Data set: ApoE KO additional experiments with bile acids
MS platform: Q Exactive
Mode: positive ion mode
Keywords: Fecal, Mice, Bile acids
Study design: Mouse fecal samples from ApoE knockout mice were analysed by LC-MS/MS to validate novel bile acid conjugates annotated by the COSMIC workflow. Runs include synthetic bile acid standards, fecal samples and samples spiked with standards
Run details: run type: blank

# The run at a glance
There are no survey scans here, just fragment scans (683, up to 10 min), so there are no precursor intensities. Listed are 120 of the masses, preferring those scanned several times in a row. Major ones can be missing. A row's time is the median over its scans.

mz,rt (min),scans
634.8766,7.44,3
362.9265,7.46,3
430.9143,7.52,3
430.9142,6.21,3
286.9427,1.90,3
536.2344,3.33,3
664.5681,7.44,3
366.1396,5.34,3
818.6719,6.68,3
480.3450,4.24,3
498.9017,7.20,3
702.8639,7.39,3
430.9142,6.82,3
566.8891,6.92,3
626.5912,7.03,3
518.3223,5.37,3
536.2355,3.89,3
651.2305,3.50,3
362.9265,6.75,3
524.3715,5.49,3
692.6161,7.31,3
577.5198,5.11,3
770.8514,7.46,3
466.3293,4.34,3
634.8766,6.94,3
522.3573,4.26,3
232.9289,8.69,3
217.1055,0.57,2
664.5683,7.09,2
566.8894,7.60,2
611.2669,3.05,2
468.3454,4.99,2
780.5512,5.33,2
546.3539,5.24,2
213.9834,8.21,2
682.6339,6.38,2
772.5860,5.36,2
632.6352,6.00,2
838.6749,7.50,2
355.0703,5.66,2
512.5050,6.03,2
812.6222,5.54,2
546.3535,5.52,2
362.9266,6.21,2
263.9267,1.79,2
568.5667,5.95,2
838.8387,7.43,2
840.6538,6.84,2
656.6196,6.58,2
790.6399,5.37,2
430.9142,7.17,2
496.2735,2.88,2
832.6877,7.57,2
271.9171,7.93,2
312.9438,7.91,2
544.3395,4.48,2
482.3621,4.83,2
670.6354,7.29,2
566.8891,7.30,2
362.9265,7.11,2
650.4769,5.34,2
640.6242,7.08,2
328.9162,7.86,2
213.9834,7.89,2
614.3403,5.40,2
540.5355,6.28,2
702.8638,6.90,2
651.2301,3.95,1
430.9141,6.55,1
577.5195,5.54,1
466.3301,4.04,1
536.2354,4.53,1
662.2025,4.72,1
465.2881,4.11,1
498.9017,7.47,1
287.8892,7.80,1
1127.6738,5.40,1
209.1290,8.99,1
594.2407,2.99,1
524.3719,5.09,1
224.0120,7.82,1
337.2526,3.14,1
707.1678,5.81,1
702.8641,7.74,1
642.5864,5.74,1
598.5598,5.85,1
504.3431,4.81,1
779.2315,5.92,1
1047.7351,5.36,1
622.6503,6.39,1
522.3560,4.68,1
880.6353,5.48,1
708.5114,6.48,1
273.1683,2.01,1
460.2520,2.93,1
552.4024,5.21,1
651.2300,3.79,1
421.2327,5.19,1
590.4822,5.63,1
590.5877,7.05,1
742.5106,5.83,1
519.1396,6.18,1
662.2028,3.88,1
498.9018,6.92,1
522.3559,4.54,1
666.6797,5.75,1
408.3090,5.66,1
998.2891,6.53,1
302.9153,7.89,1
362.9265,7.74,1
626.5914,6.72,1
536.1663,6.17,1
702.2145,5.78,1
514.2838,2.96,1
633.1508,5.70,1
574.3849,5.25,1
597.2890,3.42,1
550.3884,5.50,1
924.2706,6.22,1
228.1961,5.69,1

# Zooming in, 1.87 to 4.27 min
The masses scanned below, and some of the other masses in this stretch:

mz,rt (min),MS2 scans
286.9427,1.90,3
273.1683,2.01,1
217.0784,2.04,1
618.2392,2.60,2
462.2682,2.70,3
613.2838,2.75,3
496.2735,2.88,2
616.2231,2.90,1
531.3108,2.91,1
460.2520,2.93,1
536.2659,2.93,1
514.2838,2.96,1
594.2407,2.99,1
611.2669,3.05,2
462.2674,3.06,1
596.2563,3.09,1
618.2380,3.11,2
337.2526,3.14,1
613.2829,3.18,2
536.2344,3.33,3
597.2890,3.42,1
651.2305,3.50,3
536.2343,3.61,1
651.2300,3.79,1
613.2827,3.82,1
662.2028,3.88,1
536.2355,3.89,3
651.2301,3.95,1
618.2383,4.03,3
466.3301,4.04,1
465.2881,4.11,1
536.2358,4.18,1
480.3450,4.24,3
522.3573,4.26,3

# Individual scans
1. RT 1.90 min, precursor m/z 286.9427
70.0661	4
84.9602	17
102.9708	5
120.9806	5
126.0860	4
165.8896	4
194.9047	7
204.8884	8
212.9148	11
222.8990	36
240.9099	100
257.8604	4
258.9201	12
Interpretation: Reads as inorganic or metal-containing ion. (p = 0.80)

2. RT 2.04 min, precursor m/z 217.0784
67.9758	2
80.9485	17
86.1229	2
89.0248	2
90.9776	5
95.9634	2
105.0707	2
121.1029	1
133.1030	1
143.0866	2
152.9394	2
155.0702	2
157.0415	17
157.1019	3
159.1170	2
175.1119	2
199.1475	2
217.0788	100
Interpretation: Tentative composition C13H14OP+.

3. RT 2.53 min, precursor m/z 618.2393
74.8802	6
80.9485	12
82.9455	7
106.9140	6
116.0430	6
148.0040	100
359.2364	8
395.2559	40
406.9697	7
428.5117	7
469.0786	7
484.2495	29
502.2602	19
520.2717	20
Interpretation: Tentatively 3-Sulfocholyltaurine, CC(CCC(=O)NCCS(=O)(=O)O)C1CCC2C3C(O)CC4CC(OS(=O)(=O)O)CCC4(C)C3CC(O)C12C or a related isomer (C26H45NO10S2, [M+Na]+). (p = 0.51). Likely class: Steroids and steroid derivatives.
Peak assignments: 520.2717 C26H43NNaO6S+ loss of H2O4S
Ranked candidates for C26H45NO10S2 [M+Na]+: 13% 3-Sulfocholyltaurine, CC(CCC(=O)NCCS(=O)(=O)O)C1CCC2C3C(O)CC4CC(OS(=O)(=O)O)CCC4(C)C3CC(O)C12C | 9% CC(CCC(=O)NCCS(=O)(=O)O)C1CCC2C3C(OS(=O)(=O)O)CC4CC(O)CCC4(C)C3CC(O)C12C | 7% CC(CCC(=O)NCCS(=O)(=O)O)C1CCC2C3C(OS(=O)(=O)O)C(O)C4CC(O)CCC4(C)C3CCC12C | 71% none of these

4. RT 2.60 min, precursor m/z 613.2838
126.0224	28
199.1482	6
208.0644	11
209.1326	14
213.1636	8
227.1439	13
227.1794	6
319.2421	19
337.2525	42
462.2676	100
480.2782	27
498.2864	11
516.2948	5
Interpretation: Tentatively 3-Sulfocholyltaurine, CC(CCC(=O)NCCS(=O)(=O)O)C1CCC2C3C(O)CC4CC(OS(=O)(=O)O)CCC4(C)C3CC(O)C12C or a related isomer (C26H45NO10S2, [M+NH4]+). (p = 0.52). Likely class: Steroids and steroid derivatives.
Peak assignments: 126.0224 C2H8NO3S+ | 199.1482 C15H19+ | 208.0644 C7H14NO4S+ | 213.1636 C16H21+ | 227.1439 C16H19O+ | 227.1794 C17H23+
Ranked candidates for C26H45NO10S2 [M+NH4]+: 24% 3-Sulfocholyltaurine, CC(CCC(=O)NCCS(=O)(=O)O)C1CCC2C3C(O)CC4CC(OS(=O)(=O)O)CCC4(C)C3CC(O)C12C | 14% CC(CCC(=O)NCCS(=O)(=O)O)C1CCC2C3C(OS(=O)(=O)O)CC4CC(O)CCC4(C)C3CC(O)C12C | 3% CC(CCC(=O)NCCS(=O)(=O)O)C1CCC2C3C(O)CC4CC(O)CCC4(C)C3CC(OS(=O)(=O)O)C12C (in silico) | 59% none of these

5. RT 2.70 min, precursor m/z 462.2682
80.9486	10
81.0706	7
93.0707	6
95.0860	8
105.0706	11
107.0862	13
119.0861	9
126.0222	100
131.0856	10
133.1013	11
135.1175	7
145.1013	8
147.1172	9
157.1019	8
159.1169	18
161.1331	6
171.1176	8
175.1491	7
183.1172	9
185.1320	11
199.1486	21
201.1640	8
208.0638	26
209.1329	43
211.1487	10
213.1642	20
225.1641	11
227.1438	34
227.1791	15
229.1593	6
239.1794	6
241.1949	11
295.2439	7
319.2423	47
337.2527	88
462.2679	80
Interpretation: Tentative composition C26H40NO4S+. (p = 0.64).
Peak assignments: 81.0706 C6H9+ | 93.0707 C7H9+ | 95.0860 C7H11+ | 105.0706 C8H9+ | 107.0862 C8H11+ | 119.0861 C9H11+ | 126.0222 C2H8NO3S+ | 131.0856 C10H11+ | 133.1013 C10H13+ | 135.1175 C10H15+ | 145.1013 C11H13+ | 147.1172 C11H15+ | 157.1019 C12H13+ | 159.1169 C12H15+ | 161.1331 C12H17+ | 171.1176 C13H15+ | 175.1491 C13H19+ | 183.1172 C14H15+ | 185.1320 C14H17+ | 199.1486 C15H19+ | 201.1640 C15H21+ | 208.0638 C7H14NO4S+ | 209.1329 C16H17+ | 211.1487 C16H19+ | 213.1642 C16H21+ | 225.1641 C17H21+ | 227.1438 C16H19O+ | 227.1791 C17H23+ | 229.1593 C16H21O+ | 239.1794 C18H23+ | 241.1949 C18H25+ | 295.2439 C22H31+ | 319.2423 C24H31+ | 337.2527 C24H33O+ | 462.2679 C26H40NO4S+ precursor

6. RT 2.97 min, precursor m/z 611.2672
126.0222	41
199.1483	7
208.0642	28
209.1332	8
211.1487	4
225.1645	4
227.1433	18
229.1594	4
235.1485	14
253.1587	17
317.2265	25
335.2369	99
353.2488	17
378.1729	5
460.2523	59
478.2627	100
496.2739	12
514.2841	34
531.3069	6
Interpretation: Likely formula C26H43NO10S2 ([M+NH4]+, ion C26H47N2O10S2+). (p = 0.82).
Peak assignments: 126.0222 C2H8NO3S+ | 199.1483 C15H19+ | 208.0642 C7H14NO4S+ | 211.1487 C16H19+ | 225.1645 C17H21+ | 227.1433 C16H19O+ | 229.1594 C16H21O+ | 460.2523 C23H40O7S+• | 514.2841 C26H44NO7S+ loss of H3NO3S
Ranked candidates for C26H43NO10S2 [M+NH4]+: 6% CC(CCC(=O)NCCS(=O)(=O)O)C1CCC2C3C(=O)CC4CC(OS(=O)(=O)O)CCC4(C)C3CC(O)C12C (in silico) | 4% CC(CCC(=O)NCCS(=O)(=O)O)C1CCC2C3C(OS(=O)(=O)O)CC4CC(=O)CCC4(C)C3CC(O)C12C (in silico) | 90% none of these

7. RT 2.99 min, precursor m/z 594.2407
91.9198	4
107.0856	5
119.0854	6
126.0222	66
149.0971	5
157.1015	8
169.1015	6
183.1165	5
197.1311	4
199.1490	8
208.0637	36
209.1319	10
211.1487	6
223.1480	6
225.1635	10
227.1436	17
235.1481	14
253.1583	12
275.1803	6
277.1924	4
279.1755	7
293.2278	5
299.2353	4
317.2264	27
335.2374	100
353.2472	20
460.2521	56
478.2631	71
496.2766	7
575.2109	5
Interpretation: Comes out with scan 6, and together they fit one molecule, C26H43NO10S2, as [M+NH4]+ there and [M+H]+ here. So this ion is probably C26H44NO10S2+.
Peak assignments: 107.0856 C8H11+ | 119.0854 C9H11+ | 126.0222 C2H8NO3S+ | 149.0971 C10H13O+ | 157.1015 C12H13+ | 169.1015 C13H13+ | 183.1165 C14H15+ | 199.1490 C15H19+ | 208.0637 C7H14NO4S+ | 211.1487 C16H19+ | 223.1480 C17H19+ | 225.1635 C17H21+ | 227.1436 C16H19O+ | 235.1481 C18H19+ | 253.1583 C18H21O+ | 275.1803 C21H23+ | 279.1755 C20H23O+ | 293.2278 C22H29+ | 317.2264 C24H29+ | 335.2374 C24H31O+ | 353.2472 C24H33O2+ | 460.2521 C23H40O7S+• | 496.2766 C26H42NO6S+ loss of H2O4S
Ranked candidates for C26H43NO10S2 [M+H]+: 10% CC(CCC(=O)NCCS(=O)(=O)O)C1CCC2C3C(OS(=O)(=O)O)CC4CC(=O)CCC4(C)C3CC(O)C12C (in silico) | 4% CC(CCC(=O)NCCS(=O)(=O)O)C1CCC2C3C(=O)CC4CC(OS(=O)(=O)O)CCC4(C)C3CC(O)C12C (in silico) | 3% CC(CCC(=O)NCCS(=O)(=O)O)C1CCC2C3C(O)CC4CC(=O)CCC4(C)C3CC(OS(=O)(=O)O)C12C (in silico) | 83% none of these

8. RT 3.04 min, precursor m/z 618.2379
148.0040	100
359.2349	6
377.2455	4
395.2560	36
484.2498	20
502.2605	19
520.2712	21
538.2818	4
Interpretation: Tentatively 3-Sulfocholyltaurine, CC(CCC(=O)NCCS(=O)(=O)O)C1CCC2C3C(O)CC4CC(OS(=O)(=O)O)CCC4(C)C3CC(O)C12C or a related isomer (C26H45NO10S2, [M+Na]+). (p = 0.52). Likely class: Steroids and steroid derivatives.
Peak assignments: 520.2712 C26H43NNaO6S+ loss of H2O4S | 538.2818 C26H45NNaO7S+ loss of SO3
Ranked candidates for C26H45NO10S2 [M+Na]+: 14% 3-Sulfocholyltaurine, CC(CCC(=O)NCCS(=O)(=O)O)C1CCC2C3C(O)CC4CC(OS(=O)(=O)O)CCC4(C)C3CC(O)C12C | 9% CC(CCC(=O)NCCS(=O)(=O)O)C1CCC2C3C(OS(=O)(=O)O)CC4CC(O)CCC4(C)C3CC(O)C12C | 7% CC(CCC(=O)NCCS(=O)(=O)O)C1CCC2C3C(OS(=O)(=O)O)C(O)C4CC(O)CCC4(C)C3CCC12C | 70% none of these

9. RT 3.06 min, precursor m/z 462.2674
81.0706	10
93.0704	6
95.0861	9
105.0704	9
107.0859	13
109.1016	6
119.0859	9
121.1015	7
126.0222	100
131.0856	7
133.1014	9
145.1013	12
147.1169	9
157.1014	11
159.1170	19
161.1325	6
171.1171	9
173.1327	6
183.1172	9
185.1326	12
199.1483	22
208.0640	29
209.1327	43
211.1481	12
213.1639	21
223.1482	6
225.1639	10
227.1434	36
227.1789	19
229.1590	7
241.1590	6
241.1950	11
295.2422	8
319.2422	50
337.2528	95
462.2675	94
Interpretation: Tentative composition C26H40NO4S+. (p = 0.64).
Peak assignments: 81.0706 C6H9+ | 93.0704 C7H9+ | 95.0861 C7H11+ | 105.0704 C8H9+ | 107.0859 C8H11+ | 109.1016 C8H13+ | 119.0859 C9H11+ | 121.1015 C9H13+ | 126.0222 C2H8NO3S+ | 131.0856 C10H11+ | 133.1014 C10H13+ | 145.1013 C11H13+ | 147.1169 C11H15+ | 157.1014 C12H13+ | 159.1170 C12H15+ | 161.1325 C12H17+ | 171.1171 C13H15+ | 173.1327 C13H17+ | 183.1172 C14H15+ | 185.1326 C14H17+ | 199.1483 C15H19+ | 208.0640 C7H14NO4S+ | 209.1327 C16H17+ | 211.1481 C16H19+ | 213.1639 C16H21+ | 223.1482 C17H19+ | 225.1639 C17H21+ | 227.1434 C16H19O+ | 227.1789 C17H23+ | 229.1590 C16H21O+ | 241.1590 C17H21O+ | 241.1950 C18H25+ | 295.2422 C22H31+ | 319.2422 C24H31+ | 337.2528 C24H33O+ | 462.2675 C26H40NO4S+ precursor

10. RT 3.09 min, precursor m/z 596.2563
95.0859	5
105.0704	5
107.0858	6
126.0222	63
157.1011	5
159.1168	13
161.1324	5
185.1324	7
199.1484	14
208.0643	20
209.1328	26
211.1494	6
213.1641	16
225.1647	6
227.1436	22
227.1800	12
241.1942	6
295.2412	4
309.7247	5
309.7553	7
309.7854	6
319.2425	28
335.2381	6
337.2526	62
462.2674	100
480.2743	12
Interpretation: Tentatively 3-Sulfocholyltaurine, CC(CCC(=O)NCCS(=O)(=O)O)C1CCC2C3C(O)CC4CC(OS(=O)(=O)O)CCC4(C)C3CC(O)C12C or a related isomer (C26H45NO10S2, [M+H]+). (p = 0.52). Likely class: Steroids and steroid derivatives.
Peak assignments: 95.0859 C7H11+ | 105.0704 C8H9+ | 107.0858 C8H11+ | 126.0222 C2H8NO3S+ | 157.1011 C12H13+ | 159.1168 C12H15+ | 161.1324 C12H17+ | 185.1324 C14H17+ | 199.1484 C15H19+ | 208.0643 C7H14NO4S+ | 209.1328 C16H17+ | 211.1494 C16H19+ | 213.1641 C16H21+ | 225.1647 C17H21+ | 227.1436 C16H19O+ | 227.1800 C17H23+ | 319.2425 C24H31+ | 335.2381 C24H31O+ | 337.2526 C24H33O+
Ranked candidates for C26H45NO10S2 [M+H]+: 40% 3-Sulfocholyltaurine, CC(CCC(=O)NCCS(=O)(=O)O)C1CCC2C3C(O)CC4CC(OS(=O)(=O)O)CCC4(C)C3CC(O)C12C | 13% CC(CCC(=O)NCCS(=O)(=O)O)C1CCC2C3C(OS(=O)(=O)O)CC4CC(O)CCC4(C)C3CC(O)C12C | 6% CC(CCC(=O)NCCS(=O)(=O)O)C1CCC2C3C(OS(=O)(=O)O)C(O)C4CC(O)CCC4(C)C3CCC12C | 41% none of these

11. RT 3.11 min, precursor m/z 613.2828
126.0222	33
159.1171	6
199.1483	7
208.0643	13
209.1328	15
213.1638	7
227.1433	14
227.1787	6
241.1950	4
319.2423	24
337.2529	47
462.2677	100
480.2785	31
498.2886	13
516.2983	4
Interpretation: Tentatively 3-Sulfocholyltaurine, CC(CCC(=O)NCCS(=O)(=O)O)C1CCC2C3C(O)CC4CC(OS(=O)(=O)O)CCC4(C)C3CC(O)C12C or a related isomer (C26H45NO10S2, [M+NH4]+). (p = 0.52). Likely class: Steroids and steroid derivatives.
Peak assignments: 126.0222 C2H8NO3S+ | 159.1171 C12H15+ | 199.1483 C15H19+ | 208.0643 C7H14NO4S+ | 213.1638 C16H21+ | 227.1433 C16H19O+ | 241.1950 C18H25+
Ranked candidates for C26H45NO10S2 [M+NH4]+: 26% 3-Sulfocholyltaurine, CC(CCC(=O)NCCS(=O)(=O)O)C1CCC2C3C(O)CC4CC(OS(=O)(=O)O)CCC4(C)C3CC(O)C12C | 16% CC(CCC(=O)NCCS(=O)(=O)O)C1CCC2C3C(OS(=O)(=O)O)CC4CC(O)CCC4(C)C3CC(O)C12C | 58% none of these

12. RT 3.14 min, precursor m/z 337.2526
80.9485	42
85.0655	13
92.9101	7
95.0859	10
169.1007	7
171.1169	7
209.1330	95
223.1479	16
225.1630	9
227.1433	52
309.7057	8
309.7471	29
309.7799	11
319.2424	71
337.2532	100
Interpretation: Tentative composition C24H33O+. (p = 0.84).
Peak assignments: 85.0655 C5H9O+ | 95.0859 C7H11+ | 169.1007 C13H13+ | 171.1169 C13H15+ | 209.1330 C16H17+ | 223.1479 C17H19+ | 227.1433 C16H19O+ | 319.2424 C24H31+ loss of H2O | 337.2532 C24H33O+ precursor

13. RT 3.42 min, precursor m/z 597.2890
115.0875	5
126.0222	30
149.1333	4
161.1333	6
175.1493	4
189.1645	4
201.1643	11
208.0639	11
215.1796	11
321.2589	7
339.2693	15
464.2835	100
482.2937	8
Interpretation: Likely Taurochenodeoxycholic acid 3-sulfate, CC(CCC(=O)NCCS(=O)(=O)O)C1CCC2C3C(O)CC4CC(OS(=O)(=O)O)CCC4(C)C3CCC12C or a close isomer (C26H45NO9S2, [M+NH4]+). (p = 0.89). Likely class: Steroids and steroid derivatives.
Peak assignments: 115.0875 C5H11N2O+ | 126.0222 C2H8NO3S+ | 149.1333 C11H17+ | 161.1333 C12H17+ | 175.1493 C13H19+ | 189.1645 C14H21+ | 201.1643 C15H21+ | 208.0639 C7H14NO4S+ | 215.1796 C16H23+ | 339.2693 C24H35O+
Ranked candidates for C26H45NO9S2 [M+NH4]+: 37% Taurochenodeoxycholic acid 3-sulfate, CC(CCC(=O)NCCS(=O)(=O)O)C1CCC2C3C(O)CC4CC(OS(=O)(=O)O)CCC4(C)C3CCC12C | 12% Taurochenodeoxycholic acid 7-sulfate, CC(CCC(=O)NCCS(=O)(=O)O)C1CCC2C3C(OS(=O)(=O)O)CC4CC(O)CCC4(C)C3CCC12C | 9% taurodeoxycholic acid 3-sulfate, CC(CCC(=O)NCCS(=O)(=O)O)C1CCC2C3CCC4CC(OS(=O)(=O)O)CCC4(C)C3CC(O)C12C | 42% none of these

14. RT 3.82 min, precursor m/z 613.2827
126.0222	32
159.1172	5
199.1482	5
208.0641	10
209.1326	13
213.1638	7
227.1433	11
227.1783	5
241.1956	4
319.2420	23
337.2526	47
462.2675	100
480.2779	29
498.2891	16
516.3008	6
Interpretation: Tentatively 3-Sulfocholyltaurine, CC(CCC(=O)NCCS(=O)(=O)O)C1CCC2C3C(O)CC4CC(OS(=O)(=O)O)CCC4(C)C3CC(O)C12C or a related isomer (C26H45NO10S2, [M+NH4]+). (p = 0.52). Likely class: Steroids and steroid derivatives.
Peak assignments: 126.0222 C2H8NO3S+ | 159.1172 C12H15+ | 199.1482 C15H19+ | 208.0641 C7H14NO4S+ | 213.1638 C16H21+ | 227.1433 C16H19O+ | 241.1956 C18H25+ | 516.3008 C26H46NO7S+ loss of H3NO3S
Ranked candidates for C26H45NO10S2 [M+NH4]+: 26% 3-Sulfocholyltaurine, CC(CCC(=O)NCCS(=O)(=O)O)C1CCC2C3C(O)CC4CC(OS(=O)(=O)O)CCC4(C)C3CC(O)C12C | 16% CC(CCC(=O)NCCS(=O)(=O)O)C1CCC2C3C(OS(=O)(=O)O)CC4CC(O)CCC4(C)C3CC(O)C12C | 58% none of these

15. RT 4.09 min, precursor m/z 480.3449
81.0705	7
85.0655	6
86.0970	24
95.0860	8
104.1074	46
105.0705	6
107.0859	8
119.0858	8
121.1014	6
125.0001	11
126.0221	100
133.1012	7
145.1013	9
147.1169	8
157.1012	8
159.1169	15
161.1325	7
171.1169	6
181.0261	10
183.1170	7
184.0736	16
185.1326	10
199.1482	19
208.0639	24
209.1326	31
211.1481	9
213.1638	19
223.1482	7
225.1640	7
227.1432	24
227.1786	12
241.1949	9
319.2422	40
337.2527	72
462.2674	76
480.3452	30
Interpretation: Tentative composition C24H51NO6P+. (p = 0.69).
Peak assignments: 81.0705 C6H9+ | 85.0655 C5H9O+ | 86.0970 C5H12N+ | 95.0860 C7H11+ | 104.1074 C5H14NO+ | 105.0705 C8H9+ | 107.0859 C8H11+ | 119.0858 C9H11+ | 121.1014 C9H13+ | 125.0001 C2H6O4P+ | 133.1012 C10H13+ | 145.1013 C11H13+ | 147.1169 C11H15+ | 157.1012 C12H13+ | 159.1169 C12H15+ | 161.1325 C12H17+ | 171.1169 C13H15+ | 181.0261 C5H10O5P+ | 183.1170 C14H15+ | 184.0736 C5H15NO4P+ | 185.1326 C14H17+ | 199.1482 C15H19+ | 209.1326 C16H17+ | 211.1481 C16H19+ | 213.1638 C16H21+ | 223.1482 C17H19+ | 225.1640 C17H21+ | 227.1432 C16H19O+ | 241.1949 C18H25+ | 319.2422 C17H36O3P+ | 337.2527 C17H38O4P+ | 480.3452 C24H51NO6P+ precursor

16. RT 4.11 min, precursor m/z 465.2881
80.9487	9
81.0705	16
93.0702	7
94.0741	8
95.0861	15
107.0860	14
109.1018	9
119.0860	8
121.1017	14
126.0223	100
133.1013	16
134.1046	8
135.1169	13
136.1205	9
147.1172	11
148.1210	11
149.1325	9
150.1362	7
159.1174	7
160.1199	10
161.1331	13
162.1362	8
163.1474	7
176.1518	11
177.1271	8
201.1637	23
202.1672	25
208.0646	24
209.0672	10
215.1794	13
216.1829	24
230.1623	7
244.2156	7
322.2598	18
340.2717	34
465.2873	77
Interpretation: Fragments with one fitting formula: 161.1331 C12H17+, 159.1174 C12H15+, 149.1325 C11H17+, 147.1172 C11H15+, 135.1169 C10H15+, 133.1013 C10H13+, 121.1017 C9H13+, 119.0860 C9H11+, 109.1018 C8H13+, 107.0860 C8H11+, 95.0861 C7H11+, 93.0702 C7H9+, 81.0705 C6H9+. No formula scored well. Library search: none.

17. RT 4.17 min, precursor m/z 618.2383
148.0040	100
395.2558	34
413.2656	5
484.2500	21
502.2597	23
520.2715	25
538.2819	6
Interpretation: Tentatively 3-Sulfocholyltaurine, CC(CCC(=O)NCCS(=O)(=O)O)C1CCC2C3C(O)CC4CC(OS(=O)(=O)O)CCC4(C)C3CC(O)C12C or a related isomer (C26H45NO10S2, [M+Na]+). (p = 0.52). Likely class: Steroids and steroid derivatives.
Peak assignments: 413.2656 C24H38NaO4+ | 520.2715 C26H43NNaO6S+ loss of H2O4S | 538.2819 C26H45NNaO7S+ loss of SO3
Ranked candidates for C26H45NO10S2 [M+Na]+: 14% 3-Sulfocholyltaurine, CC(CCC(=O)NCCS(=O)(=O)O)C1CCC2C3C(O)CC4CC(OS(=O)(=O)O)CCC4(C)C3CC(O)C12C | 9% CC(CCC(=O)NCCS(=O)(=O)O)C1CCC2C3C(OS(=O)(=O)O)CC4CC(O)CCC4(C)C3CC(O)C12C | 7% CC(CCC(=O)NCCS(=O)(=O)O)C1CCC2C3C(OS(=O)(=O)O)C(O)C4CC(O)CCC4(C)C3CCC12C | 70% none of these

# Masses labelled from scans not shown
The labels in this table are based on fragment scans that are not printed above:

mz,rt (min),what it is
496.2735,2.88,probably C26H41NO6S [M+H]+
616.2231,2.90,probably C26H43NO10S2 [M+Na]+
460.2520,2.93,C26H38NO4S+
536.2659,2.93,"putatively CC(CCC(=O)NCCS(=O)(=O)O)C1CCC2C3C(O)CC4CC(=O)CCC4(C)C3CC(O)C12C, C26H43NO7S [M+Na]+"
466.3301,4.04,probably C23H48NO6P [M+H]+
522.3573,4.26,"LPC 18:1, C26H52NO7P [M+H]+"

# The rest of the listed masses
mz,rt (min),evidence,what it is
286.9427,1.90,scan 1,probably an inorganic or metal-containing ion
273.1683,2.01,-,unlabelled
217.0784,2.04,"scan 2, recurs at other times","tentatively C13H14OP+ (perhaps background, or a peak's tail)"
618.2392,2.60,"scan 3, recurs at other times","tentatively 3-Sulfocholyltaurine or an isomer, C26H45NO10S2 [M+Na]+ (perhaps background, or a peak's tail)"
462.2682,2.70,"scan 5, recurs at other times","tentatively C26H40NO4S+ (perhaps background, or a peak's tail)"
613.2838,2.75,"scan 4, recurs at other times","tentatively 3-Sulfocholyltaurine or an isomer, C26H45NO10S2 [M+NH4]+ (perhaps background, or a peak's tail)"
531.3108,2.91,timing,probably [M+NH4]+ of the molecule that gives 536.2659 (C26H43NO7S)
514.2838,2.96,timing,probably [M+H]+ of the molecule that gives 536.2659 (C26H43NO7S)
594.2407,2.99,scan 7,probably C26H43NO10S2 [M+H]+
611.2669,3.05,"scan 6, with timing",probably [M+NH4]+ of the molecule that gives 594.2407 (C26H43NO10S2)
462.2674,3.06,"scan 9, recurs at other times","tentatively C26H40NO4S+ (perhaps background, or a peak's tail)"
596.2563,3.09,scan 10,"tentatively 3-Sulfocholyltaurine or an isomer, C26H45NO10S2 [M+H]+"
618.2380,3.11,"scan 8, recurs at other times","tentatively 3-Sulfocholyltaurine or an isomer, C26H45NO10S2 [M+Na]+ (perhaps background, or a peak's tail)"
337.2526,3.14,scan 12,tentatively C24H33O+
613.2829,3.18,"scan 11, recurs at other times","tentatively 3-Sulfocholyltaurine or an isomer, C26H45NO10S2 [M+NH4]+ (perhaps background, or a peak's tail)"
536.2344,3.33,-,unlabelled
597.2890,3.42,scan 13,"likely Taurochenodeoxycholic acid 3-sulfate or an isomer, C26H45NO9S2 [M+NH4]+"
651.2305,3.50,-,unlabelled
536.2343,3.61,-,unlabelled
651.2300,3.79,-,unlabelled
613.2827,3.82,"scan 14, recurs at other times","tentatively 3-Sulfocholyltaurine or an isomer, C26H45NO10S2 [M+NH4]+ (perhaps background, or a peak's tail)"
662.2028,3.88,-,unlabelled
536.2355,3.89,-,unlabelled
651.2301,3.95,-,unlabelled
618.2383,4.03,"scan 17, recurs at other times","tentatively 3-Sulfocholyltaurine or an isomer, C26H45NO10S2 [M+Na]+ (perhaps background, or a peak's tail)"
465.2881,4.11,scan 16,unlabelled
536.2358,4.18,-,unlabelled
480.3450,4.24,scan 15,tentatively C24H51NO6P+

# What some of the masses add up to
- At 2.93 min, 3 masses probably come from one molecule, putatively CC(CCC(=O)NCCS(=O)(=O)O)C1CCC2C3C(O)CC4CC(=O)CCC4(C)C3CC(O)C12C (C26H43NO7S): 536.2659 [M+Na]+, 514.2838 [M+H]+ and 531.3108 [M+NH4]+.
- At 2.99 min, 2 masses probably come from one molecule, C26H43NO10S2: 594.2407 [M+H]+ and 611.2669 [M+NH4]+.